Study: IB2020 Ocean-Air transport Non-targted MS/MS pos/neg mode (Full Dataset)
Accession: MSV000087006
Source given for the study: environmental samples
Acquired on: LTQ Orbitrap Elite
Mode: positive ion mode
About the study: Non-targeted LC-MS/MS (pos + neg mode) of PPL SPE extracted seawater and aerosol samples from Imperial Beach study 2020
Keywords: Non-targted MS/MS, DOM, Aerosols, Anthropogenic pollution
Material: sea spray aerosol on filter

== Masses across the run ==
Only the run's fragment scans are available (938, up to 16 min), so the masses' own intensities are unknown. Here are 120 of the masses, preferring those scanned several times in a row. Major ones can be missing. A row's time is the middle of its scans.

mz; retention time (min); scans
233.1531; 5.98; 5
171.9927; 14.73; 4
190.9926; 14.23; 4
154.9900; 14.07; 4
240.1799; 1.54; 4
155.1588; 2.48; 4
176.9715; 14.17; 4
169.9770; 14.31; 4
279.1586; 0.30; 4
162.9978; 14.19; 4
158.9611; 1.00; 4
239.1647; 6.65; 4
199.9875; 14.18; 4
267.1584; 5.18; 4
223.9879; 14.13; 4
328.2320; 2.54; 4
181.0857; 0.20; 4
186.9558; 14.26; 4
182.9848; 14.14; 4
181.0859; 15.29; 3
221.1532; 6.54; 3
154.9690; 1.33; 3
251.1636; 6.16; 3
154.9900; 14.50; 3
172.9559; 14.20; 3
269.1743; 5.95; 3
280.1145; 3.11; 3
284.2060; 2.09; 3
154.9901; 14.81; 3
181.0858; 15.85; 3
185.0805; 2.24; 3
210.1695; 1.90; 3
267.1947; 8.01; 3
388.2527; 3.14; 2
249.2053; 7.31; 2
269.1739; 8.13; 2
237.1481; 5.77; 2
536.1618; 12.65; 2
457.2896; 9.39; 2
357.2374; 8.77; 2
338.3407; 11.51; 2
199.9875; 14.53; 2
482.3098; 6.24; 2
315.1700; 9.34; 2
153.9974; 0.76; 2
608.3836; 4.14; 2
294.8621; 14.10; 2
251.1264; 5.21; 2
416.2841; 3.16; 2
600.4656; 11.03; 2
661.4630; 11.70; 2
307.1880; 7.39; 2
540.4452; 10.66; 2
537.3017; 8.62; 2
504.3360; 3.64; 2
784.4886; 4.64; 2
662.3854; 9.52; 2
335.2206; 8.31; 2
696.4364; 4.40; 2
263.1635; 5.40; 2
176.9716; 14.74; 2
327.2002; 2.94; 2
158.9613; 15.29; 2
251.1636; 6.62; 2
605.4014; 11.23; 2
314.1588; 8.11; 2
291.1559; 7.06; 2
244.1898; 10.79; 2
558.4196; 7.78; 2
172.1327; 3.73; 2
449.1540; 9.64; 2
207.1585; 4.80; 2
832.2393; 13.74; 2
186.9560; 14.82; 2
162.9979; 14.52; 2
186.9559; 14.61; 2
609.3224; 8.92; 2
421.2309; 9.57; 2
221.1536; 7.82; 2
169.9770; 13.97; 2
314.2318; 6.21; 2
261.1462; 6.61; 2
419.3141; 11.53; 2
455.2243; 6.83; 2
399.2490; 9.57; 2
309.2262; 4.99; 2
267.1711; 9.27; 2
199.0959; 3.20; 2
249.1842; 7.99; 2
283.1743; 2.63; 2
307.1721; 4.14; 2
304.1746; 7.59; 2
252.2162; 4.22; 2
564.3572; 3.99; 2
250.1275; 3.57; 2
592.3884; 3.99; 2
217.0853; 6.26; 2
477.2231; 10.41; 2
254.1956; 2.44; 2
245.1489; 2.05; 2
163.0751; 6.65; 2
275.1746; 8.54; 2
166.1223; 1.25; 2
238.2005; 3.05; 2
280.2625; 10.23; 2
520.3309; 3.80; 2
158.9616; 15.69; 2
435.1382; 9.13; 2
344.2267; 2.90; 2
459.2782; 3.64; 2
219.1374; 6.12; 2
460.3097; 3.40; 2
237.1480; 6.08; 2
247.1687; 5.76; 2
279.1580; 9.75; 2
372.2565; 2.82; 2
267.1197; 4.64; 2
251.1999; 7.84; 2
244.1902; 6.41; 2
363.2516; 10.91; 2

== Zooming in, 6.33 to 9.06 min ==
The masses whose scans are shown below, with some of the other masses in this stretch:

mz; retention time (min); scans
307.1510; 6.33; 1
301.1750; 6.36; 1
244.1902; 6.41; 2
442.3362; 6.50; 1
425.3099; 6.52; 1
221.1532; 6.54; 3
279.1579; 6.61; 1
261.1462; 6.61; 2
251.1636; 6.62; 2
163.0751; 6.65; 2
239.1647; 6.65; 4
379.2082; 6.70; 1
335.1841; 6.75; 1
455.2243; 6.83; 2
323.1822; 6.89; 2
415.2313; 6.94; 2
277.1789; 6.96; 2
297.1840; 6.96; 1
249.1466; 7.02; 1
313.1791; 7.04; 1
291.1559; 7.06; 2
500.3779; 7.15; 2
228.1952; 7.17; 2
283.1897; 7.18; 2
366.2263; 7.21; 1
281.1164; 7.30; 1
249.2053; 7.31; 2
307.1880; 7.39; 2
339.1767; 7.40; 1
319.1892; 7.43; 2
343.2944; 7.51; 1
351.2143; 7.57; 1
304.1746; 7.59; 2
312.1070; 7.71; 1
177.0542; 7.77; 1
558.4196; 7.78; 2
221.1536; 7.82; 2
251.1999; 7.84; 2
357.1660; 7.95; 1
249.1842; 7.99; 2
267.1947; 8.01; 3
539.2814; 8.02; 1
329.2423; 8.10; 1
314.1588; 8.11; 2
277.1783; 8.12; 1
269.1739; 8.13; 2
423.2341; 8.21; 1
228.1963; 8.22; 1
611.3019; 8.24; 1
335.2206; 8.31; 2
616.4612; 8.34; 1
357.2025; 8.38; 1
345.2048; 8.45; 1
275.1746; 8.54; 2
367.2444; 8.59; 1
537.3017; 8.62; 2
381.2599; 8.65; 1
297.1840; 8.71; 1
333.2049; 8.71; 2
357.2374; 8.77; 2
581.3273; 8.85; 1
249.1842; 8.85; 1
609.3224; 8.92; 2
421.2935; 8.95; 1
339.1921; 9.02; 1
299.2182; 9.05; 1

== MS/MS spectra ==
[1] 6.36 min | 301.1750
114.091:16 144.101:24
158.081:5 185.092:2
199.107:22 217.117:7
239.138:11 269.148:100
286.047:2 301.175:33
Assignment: Composition C14H25N2O5+; not identified further. Confidence 0.99.
Fragment ions: 114.091 C6H12NO+; 144.101 C7H14NO2+; 158.081 C7H12NO3+; 199.107 C9H15N2O3+; 217.117 C9H17N2O4+ (C5H8O lost); 239.138 C12H19N2O3+ (C2H6O2 lost); 269.148 C13H21N2O4+ (CH4O lost); 301.175 C14H25N2O5+ precursor

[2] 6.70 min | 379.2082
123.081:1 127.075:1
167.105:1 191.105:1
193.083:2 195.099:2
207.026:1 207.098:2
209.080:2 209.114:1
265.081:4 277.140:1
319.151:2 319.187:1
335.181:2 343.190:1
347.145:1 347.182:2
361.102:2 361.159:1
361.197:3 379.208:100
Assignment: Ion formula probably C19H32NaO6+. Confidence 0.59.
Fragment ions: 123.081 C8H11O+; 127.075 C7H11O2+; 167.105 C10H15O2+; 191.105 C12H15O2+; 193.083 C9H14NaO3+; 195.099 C9H16NaO3+; 207.026 C8H8NaO5+; 207.098 C10H16NaO3+; 209.080 C11H13O4+; 209.114 C10H18NaO3+; 277.140 C14H22NaO4+; 319.187 C17H28NaO4+ (C2H4O2 lost); 335.181 C17H28NaO5+ (C2H4O lost); 347.182 C18H28NaO5+ (CH4O lost); 361.197 C19H30NaO5+ (H2O lost); 379.208 C19H32NaO6+ precursor

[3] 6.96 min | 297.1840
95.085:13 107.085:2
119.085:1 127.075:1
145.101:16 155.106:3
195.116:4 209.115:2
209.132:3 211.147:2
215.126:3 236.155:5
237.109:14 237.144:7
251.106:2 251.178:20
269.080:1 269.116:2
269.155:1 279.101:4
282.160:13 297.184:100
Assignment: Composition C20H25O2+; not identified further. Confidence 0.99.
Fragment ions: 95.085 C7H11+; 107.085 C8H11+; 119.085 C9H11+; 127.075 C7H11O2+; 145.101 C11H13+; 155.106 C9H15O2+; 195.116 C15H15+; 209.132 C16H17+ (C4H8O2 lost); 211.147 C16H19+ (C4H6O2 lost); 236.155 C18H20+•; 251.178 C19H23+ (CH2O2 lost); 282.160 C19H22O2+•; 297.184 C20H25O2+ precursor

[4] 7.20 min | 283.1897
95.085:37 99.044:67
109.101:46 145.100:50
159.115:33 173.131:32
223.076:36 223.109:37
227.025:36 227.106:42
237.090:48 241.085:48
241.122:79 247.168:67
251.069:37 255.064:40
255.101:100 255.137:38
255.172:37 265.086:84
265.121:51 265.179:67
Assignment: C16H27O4+; most likely C16H26O4 as [M+H]+. No structure assigned.

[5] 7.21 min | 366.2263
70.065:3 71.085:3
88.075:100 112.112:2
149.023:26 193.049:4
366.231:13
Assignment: Composition C20H32NO5+; not identified further. Confidence 0.99.
Fragment ions: 88.075 C4H10NO+; 149.023 C8H5O3+

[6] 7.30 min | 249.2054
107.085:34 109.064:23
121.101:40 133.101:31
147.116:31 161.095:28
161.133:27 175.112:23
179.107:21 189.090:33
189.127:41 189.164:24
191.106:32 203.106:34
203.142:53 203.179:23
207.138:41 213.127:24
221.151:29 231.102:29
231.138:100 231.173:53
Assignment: Ion formula probably C13H29O4+. This spectrum alone may not be enough to confirm it.

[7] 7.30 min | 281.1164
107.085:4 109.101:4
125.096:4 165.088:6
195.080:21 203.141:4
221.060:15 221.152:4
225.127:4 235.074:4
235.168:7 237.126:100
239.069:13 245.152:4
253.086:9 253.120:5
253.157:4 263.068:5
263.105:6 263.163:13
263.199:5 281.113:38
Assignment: Composition C18H17O3+; not identified further. Confidence 0.94.
Fragment ions: 195.080 C14H11O+ (C4H6O2 lost); 225.127 C16H17O+ (C2O2 lost); 237.126 C17H17O+ (CO2 lost); 239.069 C15H11O3+ (C3H6 lost); 253.086 C16H13O3+ (C2H4 lost); 253.120 C17H17O2+ (CO lost); 263.105 C18H15O2+ (H2O lost); 281.113 C18H17O3+ precursor

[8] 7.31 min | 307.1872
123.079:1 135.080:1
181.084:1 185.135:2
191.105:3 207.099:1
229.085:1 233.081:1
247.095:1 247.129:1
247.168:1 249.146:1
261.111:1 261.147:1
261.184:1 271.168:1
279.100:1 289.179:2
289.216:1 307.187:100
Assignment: Ion formula probably C16H28NaO4+.

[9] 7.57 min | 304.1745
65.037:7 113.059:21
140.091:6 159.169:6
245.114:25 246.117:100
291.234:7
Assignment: Ion formula probably C14H26NO6+. This scan alone may not settle the call.

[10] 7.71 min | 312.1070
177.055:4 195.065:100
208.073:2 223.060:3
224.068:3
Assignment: Composition C14H18NO7+; not identified further. Confidence 0.99.
Fragment ions: 195.065 C10H11O4+

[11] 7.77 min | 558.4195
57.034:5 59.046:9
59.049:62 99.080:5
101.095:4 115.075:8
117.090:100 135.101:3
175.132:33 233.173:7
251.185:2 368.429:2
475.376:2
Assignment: [M+NH4]+ of C27H56O10, probably PPG (9), CC(O)COC(C)COC(C)COC(C)COC(C)COC(C)COC(C)COC(C)COC(C)CO. Confidence 0.70.
Possible structures for C27H56O10 [M+NH4]+ (probability): PPG (9), CC(O)COC(C)COC(C)COC(C)COC(C)COC(C)COC(C)COC(C)COC(C)CO, p=70%; not listed, p=30%
Fragment ions: 57.034 C3H5O+; 59.049 C3H7O+; 99.080 C6H11O+; 101.095 C6H13O+; 115.075 C6H11O2+; 117.090 C6H13O2+; 175.132 C9H19O3+; 233.173 C12H25O4+

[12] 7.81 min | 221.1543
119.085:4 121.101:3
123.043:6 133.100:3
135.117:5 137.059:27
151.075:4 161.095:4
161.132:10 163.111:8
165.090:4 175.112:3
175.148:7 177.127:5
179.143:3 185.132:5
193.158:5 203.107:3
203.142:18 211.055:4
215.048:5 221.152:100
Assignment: Losses from the precursor: H2O to 203.142, CO to 193.158, CH2O2 to 175.148, C2H4O2 to 161.132. Low-mass fragments fit 165.090 C10H13O2+, 163.111 C11H15O+, 161.132 C12H17+, 137.059 C8H9O2+, 135.117 C10H15+, 133.100 C10H13+, 123.043 C7H7O2+, 121.101 C9H13+, 119.085 C9H11+.

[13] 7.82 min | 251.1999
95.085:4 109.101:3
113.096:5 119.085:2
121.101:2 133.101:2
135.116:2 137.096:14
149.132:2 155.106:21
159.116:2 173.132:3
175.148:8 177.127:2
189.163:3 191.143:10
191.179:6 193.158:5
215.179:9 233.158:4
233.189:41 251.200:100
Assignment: C16H27O2+; most likely C16H26O2 as [M+H]+. No structure assigned. Confidence 0.77.
Fragment ions: 95.085 C7H11+; 109.101 C8H13+; 113.096 C7H13O+; 119.085 C9H11+; 121.101 C9H13+; 135.116 C10H15+; 137.096 C9H13O+; 155.106 C9H15O2+ (C7H12 lost); 173.132 C13H17+; 175.148 C13H19+ (C3H8O2 lost); 177.127 C12H17O+ (C4H10O lost); 189.163 C14H21+ (C2H6O2 lost); 191.143 C13H19O+ (C3H8O lost); 191.179 C14H23+ (C2H4O2 lost); 193.158 C13H21O+ (C3H6O lost); 215.179 C16H23+ (2 H2O lost); 233.189 C16H25O+ (H2O lost); 251.200 C16H27O2+ precursor

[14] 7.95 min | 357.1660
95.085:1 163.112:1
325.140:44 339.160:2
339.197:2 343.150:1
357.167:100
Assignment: C19H26NaO5+; most likely C19H26O5 as [M+Na]+. No structure assigned. Confidence 0.95.
Fragment ions: 325.140 C18H22NaO4+ (CH4O lost); 357.167 C19H26NaO5+ precursor

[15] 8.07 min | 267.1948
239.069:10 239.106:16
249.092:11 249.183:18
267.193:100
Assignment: Ion formula probably C16H27O3+.

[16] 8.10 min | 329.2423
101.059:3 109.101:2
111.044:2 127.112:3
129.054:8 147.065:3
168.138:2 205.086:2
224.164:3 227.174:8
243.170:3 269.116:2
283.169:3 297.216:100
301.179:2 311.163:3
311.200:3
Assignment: Composition C17H33N2O4+; not identified further. Confidence 0.99.
Fragment ions: 129.054 C6H9O3+; 227.174 C12H23N2O2+; 297.216 C16H29N2O3+ (CH4O lost)

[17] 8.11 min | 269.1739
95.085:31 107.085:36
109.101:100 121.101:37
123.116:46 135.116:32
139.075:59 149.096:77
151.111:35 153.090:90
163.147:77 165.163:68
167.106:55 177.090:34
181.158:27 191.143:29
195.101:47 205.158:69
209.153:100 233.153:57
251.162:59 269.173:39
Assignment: Composition C15H25O4+; not identified further. Confidence 1.00.
Fragment ions: 95.085 C7H11+; 107.085 C8H11+; 109.101 C8H13+; 121.101 C9H13+; 123.116 C9H15+; 135.116 C10H15+; 139.075 C8H11O2+; 149.096 C10H13O+; 151.111 C10H15O+; 153.090 C9H13O2+; 163.147 C12H19+; 165.163 C12H21+; 167.106 C10H15O2+; 181.158 C12H21O+ (C3H4O3 lost); 191.143 C13H19O+ (C2H6O3 lost); 195.101 C11H15O3+ (C4H10O lost); 205.158 C14H21O+ (CH2O2 + H2O lost); 209.153 C13H21O2+ (C2H4O2 lost); 233.153 C15H21O2+ (2 H2O lost); 251.162 C15H23O3+ (H2O lost); 269.173 C15H25O4+ precursor

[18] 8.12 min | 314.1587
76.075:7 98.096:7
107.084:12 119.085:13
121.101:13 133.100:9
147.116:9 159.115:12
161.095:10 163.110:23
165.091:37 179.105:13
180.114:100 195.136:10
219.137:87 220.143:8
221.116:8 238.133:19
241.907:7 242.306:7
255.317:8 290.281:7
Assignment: Low-mass fragments fit 161.095 C11H13O+, 121.101 C9H13+, 119.085 C9H11+, 98.096 C6H12N+, 76.075 C3H10NO+.

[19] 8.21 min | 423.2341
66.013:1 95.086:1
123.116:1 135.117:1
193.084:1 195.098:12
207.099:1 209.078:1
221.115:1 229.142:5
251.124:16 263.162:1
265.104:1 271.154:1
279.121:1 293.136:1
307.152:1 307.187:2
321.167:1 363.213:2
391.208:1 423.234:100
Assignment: C21H36NaO7+; most likely C21H36O7 as [M+Na]+. No structure assigned. Confidence 0.92.
Fragment ions: 95.086 C7H11+; 123.116 C9H15+; 135.117 C10H15+; 193.084 C11H13O3+; 195.098 C9H16NaO3+; 209.078 C9H14NaO4+; 221.115 C11H18NaO3+; 229.142 C12H21O4+; 251.124 C12H20NaO4+; 265.104 C12H18NaO5+; 307.187 C16H28NaO4+; 321.167 C18H25O5+; 363.213 C19H32NaO5+ (C2H4O2 lost); 391.208 C20H32NaO6+ (CH4O lost); 423.234 C21H36NaO7+ precursor

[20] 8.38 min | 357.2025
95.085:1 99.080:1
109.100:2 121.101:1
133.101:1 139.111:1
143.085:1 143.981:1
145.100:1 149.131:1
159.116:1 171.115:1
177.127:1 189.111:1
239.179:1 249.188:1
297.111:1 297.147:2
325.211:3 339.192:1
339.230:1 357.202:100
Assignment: C20H30NaO4+; most likely C20H30O4 as [M+Na]+. No structure assigned. Confidence 0.72.
Fragment ions: 95.085 C7H11+; 99.080 C6H11O+; 109.100 C8H13+; 121.101 C9H13+; 133.101 C10H13+; 139.111 C9H15O+; 143.085 C11H11+; 145.100 C11H13+; 149.131 C11H17+; 159.116 C12H15+; 177.127 C12H17O+; 189.111 C9H17O4+; 239.179 C18H23+; 339.192 C20H28NaO3+ (H2O lost); 357.202 C20H30NaO4+ precursor

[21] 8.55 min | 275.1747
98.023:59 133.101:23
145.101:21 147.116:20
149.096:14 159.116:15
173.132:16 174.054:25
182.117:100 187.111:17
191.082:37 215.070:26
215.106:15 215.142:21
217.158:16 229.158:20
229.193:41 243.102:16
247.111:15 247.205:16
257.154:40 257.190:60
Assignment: C16H23N2O2+; most likely C16H22N2O2 as [M+H]+. No structure assigned. This scan alone may not settle the call. Confidence 0.90.
Fragment ions: 98.023 C4H4NO2+; 133.101 C10H13+; 145.101 C11H13+; 147.116 C11H15+; 149.096 C10H13O+; 159.116 C12H15+; 173.132 C13H17+; 174.054 C10H8NO2+; 182.117 C10H16NO2+ (C6H7N lost); 187.111 C13H15O+ (C3H8N2O lost); 215.106 C14H15O2+ (C2H8N2 lost); 215.142 C15H19O+ (CH4N2O lost); 217.158 C15H21O+ (CH2N2O lost)

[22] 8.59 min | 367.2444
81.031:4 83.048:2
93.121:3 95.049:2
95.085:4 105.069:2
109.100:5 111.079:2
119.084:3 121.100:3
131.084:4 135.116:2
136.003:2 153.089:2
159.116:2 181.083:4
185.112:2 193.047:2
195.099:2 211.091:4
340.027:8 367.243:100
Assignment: Low-mass fragments fit 121.100 C9H13+, 105.069 C8H9+, 95.085 C7H11+, 95.049 C6H7O+.

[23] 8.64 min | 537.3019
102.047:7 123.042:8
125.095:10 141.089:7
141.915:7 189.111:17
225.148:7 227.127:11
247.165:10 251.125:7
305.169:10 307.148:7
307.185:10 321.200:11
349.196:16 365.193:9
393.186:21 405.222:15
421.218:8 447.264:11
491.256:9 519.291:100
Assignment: Losses from the precursor: H2O to 519.291.

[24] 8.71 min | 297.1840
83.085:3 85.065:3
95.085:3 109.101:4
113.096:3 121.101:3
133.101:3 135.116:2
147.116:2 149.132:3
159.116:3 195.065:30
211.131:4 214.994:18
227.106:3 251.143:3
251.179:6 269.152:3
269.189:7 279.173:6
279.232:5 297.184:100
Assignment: Ion formula probably C20H25O2+.

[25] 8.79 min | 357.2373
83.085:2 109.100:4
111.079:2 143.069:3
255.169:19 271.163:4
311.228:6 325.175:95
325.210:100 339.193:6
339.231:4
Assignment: Ion formula probably C18H33N2O5+. Confidence 0.74.
Fragment ions: 255.169 C13H23N2O3+; 271.163 C13H23N2O4+ (C5H10O lost); 325.210 C17H29N2O4+ (CH4O lost)

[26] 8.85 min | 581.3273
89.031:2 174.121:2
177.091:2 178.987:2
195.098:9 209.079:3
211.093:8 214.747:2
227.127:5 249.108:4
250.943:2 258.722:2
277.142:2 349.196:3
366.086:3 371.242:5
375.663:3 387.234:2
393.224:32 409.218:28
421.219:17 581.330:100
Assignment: C29H50NaO10+; most likely C29H50O10 as [M+Na]+. No structure assigned. Confidence 0.93.
Fragment ions: 177.091 C11H13O2+; 195.098 C9H16NaO3+; 211.093 C9H16NaO4+; 227.127 C12H19O4+; 249.108 C12H18NaO4+; 277.142 C16H21O4+; 349.196 C18H30NaO5+; 371.242 C20H35O6+; 387.234 C18H36NaO7+; 393.224 C20H34NaO6+; 409.218 C20H34NaO7+; 421.219 C21H34NaO7+; 581.330 C29H50NaO10+ precursor

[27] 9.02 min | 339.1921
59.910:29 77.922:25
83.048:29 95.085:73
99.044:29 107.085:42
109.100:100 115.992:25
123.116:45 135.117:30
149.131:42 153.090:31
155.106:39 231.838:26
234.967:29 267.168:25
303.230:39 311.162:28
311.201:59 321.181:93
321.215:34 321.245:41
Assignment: C20H28NaO3+; most likely C20H28O3 as [M+Na]+. No structure assigned. This scan alone may not settle the call. Confidence 0.84.
Fragment ions: 83.048 C5H7O+; 95.085 C7H11+; 99.044 C5H7O2+; 107.085 C8H11+; 109.100 C8H13+; 123.116 C9H15+; 135.117 C10H15+; 149.131 C11H17+; 153.090 C9H13O2+; 155.106 C9H15O2+; 321.181 C20H26NaO2+ (H2O lost)

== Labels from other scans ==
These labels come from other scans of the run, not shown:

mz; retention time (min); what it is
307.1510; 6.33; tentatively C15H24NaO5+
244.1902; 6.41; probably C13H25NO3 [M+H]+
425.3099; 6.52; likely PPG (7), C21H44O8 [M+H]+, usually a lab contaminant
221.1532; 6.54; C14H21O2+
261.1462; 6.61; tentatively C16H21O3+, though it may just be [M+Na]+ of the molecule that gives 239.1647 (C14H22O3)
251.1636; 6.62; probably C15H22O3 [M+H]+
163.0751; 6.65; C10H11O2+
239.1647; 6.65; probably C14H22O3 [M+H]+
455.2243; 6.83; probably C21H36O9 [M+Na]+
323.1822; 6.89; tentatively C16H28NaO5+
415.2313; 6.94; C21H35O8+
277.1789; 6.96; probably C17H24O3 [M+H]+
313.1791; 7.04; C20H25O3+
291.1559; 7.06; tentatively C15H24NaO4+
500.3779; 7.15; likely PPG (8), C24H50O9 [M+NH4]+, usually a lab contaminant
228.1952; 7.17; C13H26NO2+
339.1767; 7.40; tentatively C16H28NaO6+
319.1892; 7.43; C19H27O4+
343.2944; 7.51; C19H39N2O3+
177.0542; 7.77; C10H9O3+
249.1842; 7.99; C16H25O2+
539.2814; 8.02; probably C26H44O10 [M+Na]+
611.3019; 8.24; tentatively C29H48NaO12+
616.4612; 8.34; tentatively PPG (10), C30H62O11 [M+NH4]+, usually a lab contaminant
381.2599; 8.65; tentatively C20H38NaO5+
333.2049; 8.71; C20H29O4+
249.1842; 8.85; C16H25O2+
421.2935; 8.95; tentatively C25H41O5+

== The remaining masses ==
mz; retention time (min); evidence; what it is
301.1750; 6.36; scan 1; C14H25N2O5+
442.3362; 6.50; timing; probably [M+NH4]+ of the molecule that gives 425.3099 (likely PPG (7)), usually a lab contaminant
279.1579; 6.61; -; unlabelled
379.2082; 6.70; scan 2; tentatively C19H32NaO6+
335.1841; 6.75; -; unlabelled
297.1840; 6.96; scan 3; C20H25O2+
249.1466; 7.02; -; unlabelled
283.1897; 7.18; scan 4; probably C16H26O4 [M+H]+
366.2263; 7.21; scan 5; C20H32NO5+
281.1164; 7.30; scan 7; C18H17O3+
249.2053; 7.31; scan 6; tentatively C13H29O4+
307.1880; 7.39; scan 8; tentatively C16H28NaO4+
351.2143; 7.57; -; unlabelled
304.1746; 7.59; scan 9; tentatively C14H26NO6+
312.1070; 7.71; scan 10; C14H18NO7+
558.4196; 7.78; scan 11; likely PPG (9), C27H56O10 [M+NH4]+, usually a lab contaminant
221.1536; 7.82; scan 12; unlabelled
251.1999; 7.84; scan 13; probably C16H26O2 [M+H]+
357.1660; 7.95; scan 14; probably C19H26O5 [M+Na]+
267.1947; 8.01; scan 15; tentatively C16H27O3+
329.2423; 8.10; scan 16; C17H33N2O4+
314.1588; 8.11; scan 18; unlabelled
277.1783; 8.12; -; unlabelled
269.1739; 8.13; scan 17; C15H25O4+
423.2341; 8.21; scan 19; probably C21H36O7 [M+Na]+
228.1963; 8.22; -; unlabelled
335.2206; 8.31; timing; probably [M+H]+ of the molecule that gives 357.2025 (C20H30O4)
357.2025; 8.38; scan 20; probably C20H30O4 [M+Na]+
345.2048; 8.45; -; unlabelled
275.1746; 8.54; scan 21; probably C16H22N2O2 [M+H]+
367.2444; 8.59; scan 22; unlabelled
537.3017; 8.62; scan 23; unlabelled
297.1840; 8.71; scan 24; tentatively C20H25O2+
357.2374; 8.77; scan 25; tentatively C18H33N2O5+
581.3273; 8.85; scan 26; probably C29H50O10 [M+Na]+
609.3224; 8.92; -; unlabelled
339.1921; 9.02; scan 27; probably C20H28O3 [M+Na]+
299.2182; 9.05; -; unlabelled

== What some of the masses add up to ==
- At 6.52 min, 2 masses probably come from one molecule, likely PPG (7) (C21H44O8), usually a lab contaminant: 425.3099 [M+H]+ and 442.3362 [M+NH4]+.
- At 8.38 min, 2 masses probably come from one molecule, C20H30O4: 357.2025 [M+Na]+ and 335.2206 [M+H]+.